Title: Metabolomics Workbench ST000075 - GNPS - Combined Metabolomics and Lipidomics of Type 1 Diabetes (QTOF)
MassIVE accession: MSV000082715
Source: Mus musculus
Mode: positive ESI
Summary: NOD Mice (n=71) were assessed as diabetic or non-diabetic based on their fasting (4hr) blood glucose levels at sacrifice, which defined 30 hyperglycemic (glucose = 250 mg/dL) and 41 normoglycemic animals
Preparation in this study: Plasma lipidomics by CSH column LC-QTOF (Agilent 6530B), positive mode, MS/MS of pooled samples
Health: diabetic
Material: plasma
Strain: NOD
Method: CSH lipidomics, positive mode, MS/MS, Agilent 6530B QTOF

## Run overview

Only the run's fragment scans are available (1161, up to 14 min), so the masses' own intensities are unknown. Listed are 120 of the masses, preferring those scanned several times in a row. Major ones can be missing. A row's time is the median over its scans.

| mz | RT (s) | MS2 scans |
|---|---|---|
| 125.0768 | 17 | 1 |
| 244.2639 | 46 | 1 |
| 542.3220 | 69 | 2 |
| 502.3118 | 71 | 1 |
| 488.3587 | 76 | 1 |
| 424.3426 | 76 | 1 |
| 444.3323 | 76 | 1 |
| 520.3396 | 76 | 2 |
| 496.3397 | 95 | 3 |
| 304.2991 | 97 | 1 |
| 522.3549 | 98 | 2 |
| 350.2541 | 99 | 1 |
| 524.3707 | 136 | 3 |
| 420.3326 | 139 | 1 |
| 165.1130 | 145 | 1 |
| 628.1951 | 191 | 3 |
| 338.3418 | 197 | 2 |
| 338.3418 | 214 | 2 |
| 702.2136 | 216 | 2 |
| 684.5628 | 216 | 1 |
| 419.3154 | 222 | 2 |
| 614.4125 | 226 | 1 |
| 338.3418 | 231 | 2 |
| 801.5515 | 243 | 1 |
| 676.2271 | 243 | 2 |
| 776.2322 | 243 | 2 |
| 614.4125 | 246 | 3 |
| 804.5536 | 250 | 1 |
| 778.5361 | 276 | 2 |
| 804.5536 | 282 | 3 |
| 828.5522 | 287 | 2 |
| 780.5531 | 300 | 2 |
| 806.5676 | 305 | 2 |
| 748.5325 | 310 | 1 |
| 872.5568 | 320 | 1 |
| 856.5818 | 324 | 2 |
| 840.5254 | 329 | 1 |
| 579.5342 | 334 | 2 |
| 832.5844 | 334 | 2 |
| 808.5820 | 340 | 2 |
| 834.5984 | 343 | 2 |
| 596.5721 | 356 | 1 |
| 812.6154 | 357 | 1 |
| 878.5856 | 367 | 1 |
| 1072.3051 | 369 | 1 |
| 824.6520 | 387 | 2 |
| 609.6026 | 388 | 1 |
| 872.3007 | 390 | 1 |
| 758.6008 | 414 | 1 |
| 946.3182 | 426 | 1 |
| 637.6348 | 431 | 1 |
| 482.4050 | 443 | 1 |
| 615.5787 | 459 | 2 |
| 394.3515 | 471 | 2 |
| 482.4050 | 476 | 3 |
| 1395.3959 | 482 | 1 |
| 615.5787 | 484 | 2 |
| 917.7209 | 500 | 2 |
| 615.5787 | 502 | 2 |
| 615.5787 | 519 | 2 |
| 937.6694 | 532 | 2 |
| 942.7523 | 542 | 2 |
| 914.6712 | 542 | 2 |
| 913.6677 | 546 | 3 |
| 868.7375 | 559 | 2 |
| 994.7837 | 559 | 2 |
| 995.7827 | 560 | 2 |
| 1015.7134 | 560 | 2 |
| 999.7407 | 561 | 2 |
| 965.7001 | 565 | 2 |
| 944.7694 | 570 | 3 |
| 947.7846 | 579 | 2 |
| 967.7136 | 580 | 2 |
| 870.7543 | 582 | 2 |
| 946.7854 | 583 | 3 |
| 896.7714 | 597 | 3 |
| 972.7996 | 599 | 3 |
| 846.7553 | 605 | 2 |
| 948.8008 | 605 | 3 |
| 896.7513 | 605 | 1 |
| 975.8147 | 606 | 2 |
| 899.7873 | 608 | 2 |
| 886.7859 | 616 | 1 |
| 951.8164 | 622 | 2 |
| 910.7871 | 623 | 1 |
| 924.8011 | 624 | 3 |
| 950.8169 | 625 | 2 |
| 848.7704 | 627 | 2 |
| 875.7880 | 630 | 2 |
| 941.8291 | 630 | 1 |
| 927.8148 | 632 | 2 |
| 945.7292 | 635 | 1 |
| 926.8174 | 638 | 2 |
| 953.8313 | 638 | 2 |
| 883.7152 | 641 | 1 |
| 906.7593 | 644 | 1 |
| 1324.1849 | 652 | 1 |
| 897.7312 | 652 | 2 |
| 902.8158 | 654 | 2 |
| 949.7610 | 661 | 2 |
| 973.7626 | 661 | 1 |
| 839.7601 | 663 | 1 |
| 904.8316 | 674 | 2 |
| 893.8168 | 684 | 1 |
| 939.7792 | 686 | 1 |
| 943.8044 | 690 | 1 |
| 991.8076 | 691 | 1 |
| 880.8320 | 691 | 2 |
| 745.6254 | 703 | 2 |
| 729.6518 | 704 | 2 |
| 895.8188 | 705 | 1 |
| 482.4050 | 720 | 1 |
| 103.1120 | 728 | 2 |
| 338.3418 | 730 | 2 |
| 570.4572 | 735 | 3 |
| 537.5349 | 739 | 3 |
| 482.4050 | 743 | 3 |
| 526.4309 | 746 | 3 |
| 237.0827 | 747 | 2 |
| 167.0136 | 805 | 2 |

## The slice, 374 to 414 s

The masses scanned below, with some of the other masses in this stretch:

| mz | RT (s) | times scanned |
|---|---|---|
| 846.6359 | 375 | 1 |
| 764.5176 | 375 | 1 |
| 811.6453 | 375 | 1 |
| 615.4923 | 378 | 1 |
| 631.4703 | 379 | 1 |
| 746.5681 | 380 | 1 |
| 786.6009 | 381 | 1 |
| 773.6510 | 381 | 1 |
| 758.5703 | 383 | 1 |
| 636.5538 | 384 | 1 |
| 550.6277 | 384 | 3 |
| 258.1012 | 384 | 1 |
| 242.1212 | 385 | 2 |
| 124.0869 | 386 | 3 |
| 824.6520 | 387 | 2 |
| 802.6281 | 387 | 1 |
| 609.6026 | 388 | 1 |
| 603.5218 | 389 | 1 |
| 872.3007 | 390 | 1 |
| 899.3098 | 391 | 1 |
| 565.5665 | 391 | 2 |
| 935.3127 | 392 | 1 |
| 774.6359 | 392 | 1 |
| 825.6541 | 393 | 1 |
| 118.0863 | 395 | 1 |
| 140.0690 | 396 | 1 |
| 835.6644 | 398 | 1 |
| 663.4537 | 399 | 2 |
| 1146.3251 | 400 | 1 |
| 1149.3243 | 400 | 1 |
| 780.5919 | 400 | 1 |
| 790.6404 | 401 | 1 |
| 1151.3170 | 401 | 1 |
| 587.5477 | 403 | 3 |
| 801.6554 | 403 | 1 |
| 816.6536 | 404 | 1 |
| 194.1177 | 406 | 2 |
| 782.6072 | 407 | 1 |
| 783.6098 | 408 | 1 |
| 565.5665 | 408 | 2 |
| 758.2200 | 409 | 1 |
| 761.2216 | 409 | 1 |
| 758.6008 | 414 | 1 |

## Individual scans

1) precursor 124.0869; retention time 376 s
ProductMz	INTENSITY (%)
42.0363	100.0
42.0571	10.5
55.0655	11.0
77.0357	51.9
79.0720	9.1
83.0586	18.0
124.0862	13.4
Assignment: Ion formula probably C6H10N3+. Some main peaks are unassigned, so the spectrum may be mixed.

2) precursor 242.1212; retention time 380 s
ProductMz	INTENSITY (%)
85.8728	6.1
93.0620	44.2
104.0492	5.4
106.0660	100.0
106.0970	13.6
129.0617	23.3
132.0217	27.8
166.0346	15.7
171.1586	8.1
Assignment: Low-mass fragments fit 106.0970 C3H12N3O+.

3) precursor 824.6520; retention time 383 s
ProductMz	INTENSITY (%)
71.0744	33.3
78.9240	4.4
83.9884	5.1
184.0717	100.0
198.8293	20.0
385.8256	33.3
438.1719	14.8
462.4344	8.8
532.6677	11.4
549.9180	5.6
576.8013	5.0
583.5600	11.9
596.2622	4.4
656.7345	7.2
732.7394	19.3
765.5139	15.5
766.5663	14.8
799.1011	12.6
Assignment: Lipid: PC O-40:4 (C48H90NO7P, [M+H]+).

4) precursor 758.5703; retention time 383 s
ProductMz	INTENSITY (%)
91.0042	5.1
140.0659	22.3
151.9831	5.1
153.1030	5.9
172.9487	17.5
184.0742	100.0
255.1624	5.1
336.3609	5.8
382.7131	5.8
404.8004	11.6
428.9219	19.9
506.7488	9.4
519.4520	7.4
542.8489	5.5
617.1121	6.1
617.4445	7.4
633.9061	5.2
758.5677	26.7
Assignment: Fragments are those of a phosphatidylcholine. Mass fits PC 34:2, C42H80NO8P, as [M+H]+. Only the total of carbons and double bonds is known.

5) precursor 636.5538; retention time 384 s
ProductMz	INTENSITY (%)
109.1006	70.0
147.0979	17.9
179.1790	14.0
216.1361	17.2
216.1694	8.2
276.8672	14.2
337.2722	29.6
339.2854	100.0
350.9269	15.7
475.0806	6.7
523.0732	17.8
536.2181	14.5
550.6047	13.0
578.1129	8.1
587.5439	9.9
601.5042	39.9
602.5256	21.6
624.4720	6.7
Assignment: Fragment formulas: 337.2722 C21H37O3+, 179.1790 C13H23+, 109.1006 C8H13+. Ion formula probably C39H74NO5+.

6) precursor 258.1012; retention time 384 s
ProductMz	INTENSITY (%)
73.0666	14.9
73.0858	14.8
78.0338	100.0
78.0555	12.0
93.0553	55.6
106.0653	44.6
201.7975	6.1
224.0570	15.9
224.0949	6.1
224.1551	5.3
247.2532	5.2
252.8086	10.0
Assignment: Low-mass fragments fit 106.0653 C7H8N+, 93.0553 C3H9O3+, 78.0555 C2H8NO2+, 78.0338 C5H4N+.

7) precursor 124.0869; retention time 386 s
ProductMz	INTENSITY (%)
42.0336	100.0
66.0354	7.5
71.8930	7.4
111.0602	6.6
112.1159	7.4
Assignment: C6H10N3+; most likely C6H9N3 as [M+H]+. No structure assigned.
Possible structures for C6H9N3 [M+H]+ (probability): 2-amino-4,6-dimethylpyrimidine, Cc1cc(C)nc(N)n1: 0.34; 2,5-dimethylpyrimidin-4-amine, Cc1ncc(C)c(N)n1: 0.07; benzene-1,3,5-triamine, Nc1cc(N)cc(N)c1: 0.06; something else: 0.53

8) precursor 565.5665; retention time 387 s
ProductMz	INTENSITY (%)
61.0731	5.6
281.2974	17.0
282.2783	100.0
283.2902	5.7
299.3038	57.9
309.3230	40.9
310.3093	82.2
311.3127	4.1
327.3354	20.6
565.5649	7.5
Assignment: Ion formula probably C36H73N2O2+. The call may need more than this one scan.
Possible structures for C36H72N2O2 [M+H]+ (probability): N-[2-(hexadecanoylamino)ethyl]octadecanamide, CCCCCCCCCCCCCCCCCC(=O)NCCNC(=O)CCCCCCCCCCCCCCC: 0.11; CCCCCCCCCCCCCCCC(=O)NCCN(CC)C(=O)CCCCCCCCCCCCCCC (in silico): 0.05; something else: 0.84

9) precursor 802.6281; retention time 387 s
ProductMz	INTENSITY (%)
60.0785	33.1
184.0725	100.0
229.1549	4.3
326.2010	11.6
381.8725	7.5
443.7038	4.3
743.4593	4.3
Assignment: PC 37:1, C45H88NO8P, [M+H]+; phosphatidylcholine by its class-specific fragments.

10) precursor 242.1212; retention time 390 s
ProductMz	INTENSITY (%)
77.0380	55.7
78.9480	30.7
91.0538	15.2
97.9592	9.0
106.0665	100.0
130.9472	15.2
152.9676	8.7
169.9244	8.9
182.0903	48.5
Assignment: Low-mass fragments fit 91.0538 C7H7+, 77.0380 C6H5+.

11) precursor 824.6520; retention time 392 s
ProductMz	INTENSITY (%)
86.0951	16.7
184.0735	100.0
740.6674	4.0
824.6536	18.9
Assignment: Assigned ions: 740.6674 C45H91NO4P+, 184.0735 C5H15NO4P+. ether phosphatidylcholine; PC O-40:4; C48H90NO7P; [M+H]+.

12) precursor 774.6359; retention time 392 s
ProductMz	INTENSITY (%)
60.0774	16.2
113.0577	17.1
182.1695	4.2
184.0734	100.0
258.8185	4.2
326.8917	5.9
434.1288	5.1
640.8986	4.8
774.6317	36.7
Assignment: [M+H]+ of PC O-36:1, C44H88NO7P (rule-based lipid annotation).

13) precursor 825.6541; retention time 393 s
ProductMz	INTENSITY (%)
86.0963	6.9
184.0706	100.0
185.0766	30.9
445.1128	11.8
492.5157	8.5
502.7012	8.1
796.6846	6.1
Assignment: Ion formula probably C48H91NO7P+. The selected precursor is its M+1 isotope peak.

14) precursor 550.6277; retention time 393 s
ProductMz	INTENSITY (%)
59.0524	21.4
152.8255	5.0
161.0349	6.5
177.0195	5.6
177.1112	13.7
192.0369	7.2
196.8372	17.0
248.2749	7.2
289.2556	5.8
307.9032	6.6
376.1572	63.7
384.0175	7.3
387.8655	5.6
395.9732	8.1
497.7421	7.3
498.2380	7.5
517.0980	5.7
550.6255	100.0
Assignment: Ion formula probably C38H80N+. This scan alone may not settle the call. Some main peaks are unassigned, so the spectrum may be mixed.

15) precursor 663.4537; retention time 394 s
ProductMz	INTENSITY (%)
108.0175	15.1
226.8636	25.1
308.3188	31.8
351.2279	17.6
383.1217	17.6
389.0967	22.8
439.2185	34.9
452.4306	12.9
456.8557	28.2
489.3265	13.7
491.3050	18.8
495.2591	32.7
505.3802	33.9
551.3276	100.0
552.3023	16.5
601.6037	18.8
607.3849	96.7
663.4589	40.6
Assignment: Fragment formulas: 551.3276 C34H48O4P+, 505.3802 C31H54O3P+. Likely Tris(2,4-di-tert-butylphenyl)phosphate, CC(C)(C)c1ccc(OP(=O)(Oc2ccc(C(C)(C)C)cc2C(C)(C)C)Oc2ccc(C(C)(C)C)cc2C(C)(C)C)c(C(C)(C)C)c1 or a close isomer (C42H63O4P, [M+H]+). Some main peaks are unassigned, so the spectrum may be mixed.

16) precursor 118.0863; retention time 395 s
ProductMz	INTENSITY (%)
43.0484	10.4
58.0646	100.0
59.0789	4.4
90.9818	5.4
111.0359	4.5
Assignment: Ion formula C5H12NO2+; adduct and structure open.

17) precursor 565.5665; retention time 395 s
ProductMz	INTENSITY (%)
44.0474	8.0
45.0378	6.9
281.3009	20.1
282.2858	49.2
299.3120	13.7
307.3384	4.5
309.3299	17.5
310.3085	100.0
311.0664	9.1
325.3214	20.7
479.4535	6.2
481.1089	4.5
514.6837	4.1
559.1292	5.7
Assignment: Ion formula C36H73N2O2+; adduct and structure open. This scan alone may not settle the call.

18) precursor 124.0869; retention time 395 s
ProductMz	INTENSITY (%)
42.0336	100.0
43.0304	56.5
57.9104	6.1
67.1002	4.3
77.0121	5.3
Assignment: C6H10N3+; most likely C6H9N3 as [M+H]+. No structure assigned.
Possible structures for C6H9N3 [M+H]+ (probability): benzene-1,3,5-triamine, Nc1cc(N)cc(N)c1: 0.34; benzene-1,2,4-triamine, Nc1ccc(N)c(N)c1: 0.07; 3,3'-Iminobispropanenitrile, N#CCCNCCC#N: 0.05; 2-amino-4,6-dimethylpyrimidine, Cc1cc(C)nc(N)n1: 0.04; something else: 0.50

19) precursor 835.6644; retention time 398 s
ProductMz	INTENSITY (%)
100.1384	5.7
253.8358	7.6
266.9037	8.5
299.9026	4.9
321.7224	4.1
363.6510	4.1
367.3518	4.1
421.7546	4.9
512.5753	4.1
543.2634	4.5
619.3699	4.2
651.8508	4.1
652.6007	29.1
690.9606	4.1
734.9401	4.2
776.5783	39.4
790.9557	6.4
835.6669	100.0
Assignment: Ion formula C47H93N2NaO6P+; adduct and structure open. This scan alone may not settle the call.

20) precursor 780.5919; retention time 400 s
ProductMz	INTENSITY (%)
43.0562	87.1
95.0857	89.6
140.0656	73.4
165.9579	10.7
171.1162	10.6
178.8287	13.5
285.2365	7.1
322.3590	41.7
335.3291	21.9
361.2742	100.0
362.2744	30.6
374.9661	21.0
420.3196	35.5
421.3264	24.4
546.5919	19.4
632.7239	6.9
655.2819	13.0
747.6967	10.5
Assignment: Ion formula probably C45H83NO7P+.

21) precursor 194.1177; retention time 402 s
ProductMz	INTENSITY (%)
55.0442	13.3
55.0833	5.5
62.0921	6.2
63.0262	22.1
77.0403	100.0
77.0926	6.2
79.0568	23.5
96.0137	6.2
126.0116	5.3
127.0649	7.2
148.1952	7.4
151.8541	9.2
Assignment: Ion formula C11H16NO2+; adduct and structure open. Some main peaks are unassigned, so the spectrum may be mixed.

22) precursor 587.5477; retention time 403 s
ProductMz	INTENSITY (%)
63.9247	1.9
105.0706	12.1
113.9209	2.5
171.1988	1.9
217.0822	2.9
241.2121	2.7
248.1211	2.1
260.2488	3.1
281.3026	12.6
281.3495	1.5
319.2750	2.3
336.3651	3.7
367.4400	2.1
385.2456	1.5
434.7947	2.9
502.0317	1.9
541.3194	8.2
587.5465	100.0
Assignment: Ion formula probably C36H72N2NaO2+. Another ion of the same compound would help confirm this.

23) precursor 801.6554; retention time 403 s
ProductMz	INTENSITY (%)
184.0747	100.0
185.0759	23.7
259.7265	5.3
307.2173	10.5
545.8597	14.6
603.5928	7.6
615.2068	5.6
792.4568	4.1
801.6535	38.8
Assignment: A weak lead: PC O-38:2, C46H90NO7P, [M+H]+. The selected precursor is its M+1 isotope peak.

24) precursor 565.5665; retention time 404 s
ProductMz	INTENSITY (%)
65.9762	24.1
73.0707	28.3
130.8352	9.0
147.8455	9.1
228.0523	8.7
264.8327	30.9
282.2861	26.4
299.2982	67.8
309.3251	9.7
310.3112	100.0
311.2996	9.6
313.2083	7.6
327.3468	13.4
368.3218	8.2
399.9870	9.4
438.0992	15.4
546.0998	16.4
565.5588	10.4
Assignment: Ion formula probably C36H73N2O2+. Some main peaks are unassigned, so the spectrum may be mixed.

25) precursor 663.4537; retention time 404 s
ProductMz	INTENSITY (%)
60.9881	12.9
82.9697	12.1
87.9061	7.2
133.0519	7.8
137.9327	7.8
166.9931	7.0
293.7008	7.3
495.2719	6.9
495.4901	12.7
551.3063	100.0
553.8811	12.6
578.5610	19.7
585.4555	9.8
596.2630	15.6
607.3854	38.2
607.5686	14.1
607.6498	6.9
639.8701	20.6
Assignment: Ion formula probably C42H64O4P+. Some main peaks are unassigned, so the spectrum may be mixed.

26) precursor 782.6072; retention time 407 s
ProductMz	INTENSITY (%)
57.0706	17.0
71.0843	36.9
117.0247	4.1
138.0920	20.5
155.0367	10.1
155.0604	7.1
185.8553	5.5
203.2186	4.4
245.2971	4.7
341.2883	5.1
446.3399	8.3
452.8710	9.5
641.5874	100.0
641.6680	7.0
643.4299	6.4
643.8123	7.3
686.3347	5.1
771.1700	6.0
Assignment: Assigned ions: 641.5874 C43H77O3+, 138.0920 C8H12NO+. C45H85NO7P+; most likely C45H84NO7P as [M+H]+. No structure assigned. Likely class: Glycerophospholipids.

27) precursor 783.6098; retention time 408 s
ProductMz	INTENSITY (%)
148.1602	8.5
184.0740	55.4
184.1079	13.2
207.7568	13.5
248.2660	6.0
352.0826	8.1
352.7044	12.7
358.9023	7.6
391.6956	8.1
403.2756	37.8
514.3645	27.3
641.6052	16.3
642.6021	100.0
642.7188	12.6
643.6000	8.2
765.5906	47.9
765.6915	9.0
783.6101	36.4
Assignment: Ion formula probably C45H85NO7P+. The selected precursor is its M+1 isotope peak.

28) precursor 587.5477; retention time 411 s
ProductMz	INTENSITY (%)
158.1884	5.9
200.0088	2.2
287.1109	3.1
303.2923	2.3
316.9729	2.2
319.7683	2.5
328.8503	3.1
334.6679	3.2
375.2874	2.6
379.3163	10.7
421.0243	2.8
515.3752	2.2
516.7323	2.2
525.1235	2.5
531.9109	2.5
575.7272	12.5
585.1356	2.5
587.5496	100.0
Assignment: Ion formula probably C36H72N2NaO2+. Another ion of the same compound would help confirm this.

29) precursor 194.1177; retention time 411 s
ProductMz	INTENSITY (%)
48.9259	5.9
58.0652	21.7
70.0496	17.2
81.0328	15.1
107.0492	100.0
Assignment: C11H16NO2+; most likely C11H15NO2 as [M+H]+. No structure assigned.

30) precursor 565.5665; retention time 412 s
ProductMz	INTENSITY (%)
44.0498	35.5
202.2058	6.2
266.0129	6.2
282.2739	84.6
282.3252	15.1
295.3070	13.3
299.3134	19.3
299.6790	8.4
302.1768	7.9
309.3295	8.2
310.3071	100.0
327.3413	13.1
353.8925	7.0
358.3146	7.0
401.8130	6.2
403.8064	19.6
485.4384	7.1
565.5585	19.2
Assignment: Ion formula probably C36H73N2O2+. Some main peaks are unassigned, so the spectrum may be mixed.

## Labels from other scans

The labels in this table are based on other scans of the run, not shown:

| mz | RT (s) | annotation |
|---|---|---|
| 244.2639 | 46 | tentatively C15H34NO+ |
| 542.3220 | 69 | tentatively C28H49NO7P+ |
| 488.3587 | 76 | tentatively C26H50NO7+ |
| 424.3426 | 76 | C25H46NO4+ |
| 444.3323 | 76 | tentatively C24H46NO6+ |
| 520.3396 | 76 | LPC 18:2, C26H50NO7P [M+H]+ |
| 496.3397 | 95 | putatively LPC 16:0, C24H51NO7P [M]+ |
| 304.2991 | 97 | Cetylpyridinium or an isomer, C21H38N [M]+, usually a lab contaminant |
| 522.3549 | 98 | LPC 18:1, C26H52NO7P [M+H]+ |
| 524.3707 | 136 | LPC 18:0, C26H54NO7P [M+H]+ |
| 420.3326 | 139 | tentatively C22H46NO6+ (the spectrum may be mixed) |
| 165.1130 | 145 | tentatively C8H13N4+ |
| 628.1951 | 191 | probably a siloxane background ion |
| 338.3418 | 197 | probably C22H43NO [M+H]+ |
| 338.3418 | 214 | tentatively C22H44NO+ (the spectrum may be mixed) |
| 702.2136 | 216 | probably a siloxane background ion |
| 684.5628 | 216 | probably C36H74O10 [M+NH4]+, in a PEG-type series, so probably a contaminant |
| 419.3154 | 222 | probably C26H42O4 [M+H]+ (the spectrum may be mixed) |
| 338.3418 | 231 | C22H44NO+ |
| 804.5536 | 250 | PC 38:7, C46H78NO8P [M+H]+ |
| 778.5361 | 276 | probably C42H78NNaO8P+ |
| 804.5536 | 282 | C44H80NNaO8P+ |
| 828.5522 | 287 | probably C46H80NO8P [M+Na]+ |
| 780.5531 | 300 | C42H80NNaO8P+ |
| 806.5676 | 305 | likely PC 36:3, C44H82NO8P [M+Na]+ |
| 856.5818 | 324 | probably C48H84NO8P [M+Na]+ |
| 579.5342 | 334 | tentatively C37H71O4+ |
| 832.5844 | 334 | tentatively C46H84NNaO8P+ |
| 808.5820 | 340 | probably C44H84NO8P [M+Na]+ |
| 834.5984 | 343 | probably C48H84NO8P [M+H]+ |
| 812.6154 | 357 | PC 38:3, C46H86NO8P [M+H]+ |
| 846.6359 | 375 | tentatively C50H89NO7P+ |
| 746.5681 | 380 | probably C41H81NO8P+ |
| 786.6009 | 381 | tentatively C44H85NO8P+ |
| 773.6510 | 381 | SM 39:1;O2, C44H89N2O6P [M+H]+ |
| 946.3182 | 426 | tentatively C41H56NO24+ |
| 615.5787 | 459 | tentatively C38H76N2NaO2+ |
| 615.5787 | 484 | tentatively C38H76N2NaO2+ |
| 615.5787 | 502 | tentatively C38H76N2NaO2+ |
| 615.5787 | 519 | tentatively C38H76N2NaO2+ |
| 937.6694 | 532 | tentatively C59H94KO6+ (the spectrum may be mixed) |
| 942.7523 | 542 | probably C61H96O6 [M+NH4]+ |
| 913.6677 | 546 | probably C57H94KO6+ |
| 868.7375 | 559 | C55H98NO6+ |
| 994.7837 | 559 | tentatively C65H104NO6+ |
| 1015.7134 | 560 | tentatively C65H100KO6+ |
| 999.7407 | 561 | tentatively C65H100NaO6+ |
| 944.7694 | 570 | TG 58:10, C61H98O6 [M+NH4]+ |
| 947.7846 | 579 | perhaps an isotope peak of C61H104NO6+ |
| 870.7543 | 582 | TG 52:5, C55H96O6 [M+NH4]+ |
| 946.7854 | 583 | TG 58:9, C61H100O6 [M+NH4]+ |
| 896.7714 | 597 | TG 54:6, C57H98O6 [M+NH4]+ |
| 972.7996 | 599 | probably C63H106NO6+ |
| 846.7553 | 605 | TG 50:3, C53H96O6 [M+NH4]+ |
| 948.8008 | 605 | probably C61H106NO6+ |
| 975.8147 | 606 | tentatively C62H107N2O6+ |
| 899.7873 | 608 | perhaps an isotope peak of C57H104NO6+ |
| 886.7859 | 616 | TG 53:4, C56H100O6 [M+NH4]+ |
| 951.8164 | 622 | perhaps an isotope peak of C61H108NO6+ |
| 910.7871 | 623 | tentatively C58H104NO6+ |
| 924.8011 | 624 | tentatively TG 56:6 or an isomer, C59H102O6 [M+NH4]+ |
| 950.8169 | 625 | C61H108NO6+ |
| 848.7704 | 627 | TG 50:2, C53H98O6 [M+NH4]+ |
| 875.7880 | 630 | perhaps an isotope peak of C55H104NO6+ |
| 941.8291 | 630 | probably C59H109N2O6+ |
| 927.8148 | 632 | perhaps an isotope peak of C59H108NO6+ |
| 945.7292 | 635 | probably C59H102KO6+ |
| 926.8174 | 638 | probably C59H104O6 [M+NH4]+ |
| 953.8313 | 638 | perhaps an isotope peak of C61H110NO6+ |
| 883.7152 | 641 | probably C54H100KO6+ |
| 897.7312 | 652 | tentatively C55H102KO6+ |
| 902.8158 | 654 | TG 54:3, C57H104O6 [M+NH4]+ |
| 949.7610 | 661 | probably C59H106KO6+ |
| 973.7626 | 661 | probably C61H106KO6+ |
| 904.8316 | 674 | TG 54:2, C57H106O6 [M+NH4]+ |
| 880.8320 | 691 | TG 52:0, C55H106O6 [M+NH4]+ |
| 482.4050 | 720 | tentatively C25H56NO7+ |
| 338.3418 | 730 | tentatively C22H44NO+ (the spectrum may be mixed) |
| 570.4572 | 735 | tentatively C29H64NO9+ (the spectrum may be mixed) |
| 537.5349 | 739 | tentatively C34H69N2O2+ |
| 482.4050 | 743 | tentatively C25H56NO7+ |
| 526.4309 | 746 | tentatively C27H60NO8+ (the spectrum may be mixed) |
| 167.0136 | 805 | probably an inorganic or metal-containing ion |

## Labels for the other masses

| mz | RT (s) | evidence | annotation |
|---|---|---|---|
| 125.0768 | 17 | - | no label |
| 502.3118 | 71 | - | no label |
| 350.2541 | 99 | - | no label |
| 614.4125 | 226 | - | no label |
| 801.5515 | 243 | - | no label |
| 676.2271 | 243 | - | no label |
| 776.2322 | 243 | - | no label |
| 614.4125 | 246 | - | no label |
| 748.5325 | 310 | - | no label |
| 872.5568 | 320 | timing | probably [M+K]+ of the molecule that gives 856.5818 (C48H84NO8P) |
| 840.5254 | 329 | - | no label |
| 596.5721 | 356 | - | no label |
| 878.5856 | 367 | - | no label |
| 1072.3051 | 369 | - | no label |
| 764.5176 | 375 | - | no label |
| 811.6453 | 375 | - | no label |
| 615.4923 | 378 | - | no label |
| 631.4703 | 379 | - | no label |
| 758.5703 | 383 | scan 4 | PC 34:2, C42H80NO8P [M+H]+ |
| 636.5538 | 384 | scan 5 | tentatively C39H74NO5+ |
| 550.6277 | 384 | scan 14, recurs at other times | tentatively C38H80N+ (the spectrum may be mixed) (perhaps background, or a peak's tail) |
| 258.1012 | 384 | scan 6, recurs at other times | no label (perhaps background, or a peak's tail) |
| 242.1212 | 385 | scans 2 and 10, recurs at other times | no label (perhaps background, or a peak's tail) |
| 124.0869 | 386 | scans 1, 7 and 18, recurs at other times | probably C6H9N3 [M+H]+ (perhaps background, or a peak's tail) |
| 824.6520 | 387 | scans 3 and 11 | PC O-40:4, C48H90NO7P [M+H]+ |
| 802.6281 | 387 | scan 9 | PC 37:1, C45H88NO8P [M+H]+ |
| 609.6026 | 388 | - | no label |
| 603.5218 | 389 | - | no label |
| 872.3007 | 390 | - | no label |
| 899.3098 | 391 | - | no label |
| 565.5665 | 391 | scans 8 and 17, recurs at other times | tentatively C36H73N2O2+ (perhaps background, or a peak's tail) |
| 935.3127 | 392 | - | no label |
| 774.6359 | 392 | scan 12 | PC O-36:1, C44H88NO7P [M+H]+ |
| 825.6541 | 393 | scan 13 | perhaps an isotope peak of C48H91NO7P+ |
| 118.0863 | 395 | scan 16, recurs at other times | C5H12NO2+ (perhaps background, or a peak's tail) |
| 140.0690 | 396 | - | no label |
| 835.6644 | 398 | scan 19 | probably C47H93N2NaO6P+ |
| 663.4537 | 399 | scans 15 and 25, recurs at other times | likely Tris(2,4-di-tert-butylphenyl)phosphate or an isomer, C42H63O4P [M+H]+ (the spectrum may be mixed), usually a lab contaminant (perhaps background, or a peak's tail) |
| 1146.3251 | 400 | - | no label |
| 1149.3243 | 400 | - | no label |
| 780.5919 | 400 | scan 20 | tentatively C45H83NO7P+ |
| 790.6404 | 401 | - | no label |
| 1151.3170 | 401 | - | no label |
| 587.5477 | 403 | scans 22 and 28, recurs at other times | tentatively C36H72N2NaO2+ (perhaps background, or a peak's tail) |
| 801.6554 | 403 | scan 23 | perhaps an isotope peak of C46H91NO7P+ |
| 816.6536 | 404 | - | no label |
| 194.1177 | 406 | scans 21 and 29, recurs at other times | probably C11H15NO2 [M+H]+ (perhaps background, or a peak's tail) |
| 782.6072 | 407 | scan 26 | probably C45H84NO7P [M+H]+ |
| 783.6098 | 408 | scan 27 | perhaps an isotope peak of C45H85NO7P+ |
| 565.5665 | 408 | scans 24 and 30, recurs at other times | tentatively C36H73N2O2+ (the spectrum may be mixed) (perhaps background, or a peak's tail) |
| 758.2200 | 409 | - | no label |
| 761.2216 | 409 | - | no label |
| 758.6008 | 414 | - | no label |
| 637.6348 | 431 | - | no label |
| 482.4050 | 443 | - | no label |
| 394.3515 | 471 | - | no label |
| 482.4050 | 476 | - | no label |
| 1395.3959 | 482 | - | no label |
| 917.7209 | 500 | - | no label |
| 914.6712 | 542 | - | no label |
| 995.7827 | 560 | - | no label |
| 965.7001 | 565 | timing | probably [M+K]+ of the molecule that gives 944.7694 (TG 58:10) |
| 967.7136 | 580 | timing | probably [M+K]+ of the molecule that gives 946.7854 (TG 58:9) |
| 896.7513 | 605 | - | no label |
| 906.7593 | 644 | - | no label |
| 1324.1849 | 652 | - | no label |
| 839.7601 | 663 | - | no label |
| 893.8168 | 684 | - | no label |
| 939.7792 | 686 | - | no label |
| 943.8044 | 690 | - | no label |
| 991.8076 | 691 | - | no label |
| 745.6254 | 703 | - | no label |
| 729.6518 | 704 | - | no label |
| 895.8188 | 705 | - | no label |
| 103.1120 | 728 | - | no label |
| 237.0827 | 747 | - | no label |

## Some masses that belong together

- At 324 s, 2 masses probably come from one molecule, C48H84NO8P: 856.5818 [M+Na]+ and 872.5568 [M+K]+.
- At 570 s, 2 masses probably come from one molecule, TG 58:10 (C61H98O6): 944.7694 [M+NH4]+ and 965.7001 [M+K]+.
- At 583 s, 2 masses probably come from one molecule, TG 58:9 (C61H100O6): 946.7854 [M+NH4]+ and 967.7136 [M+K]+.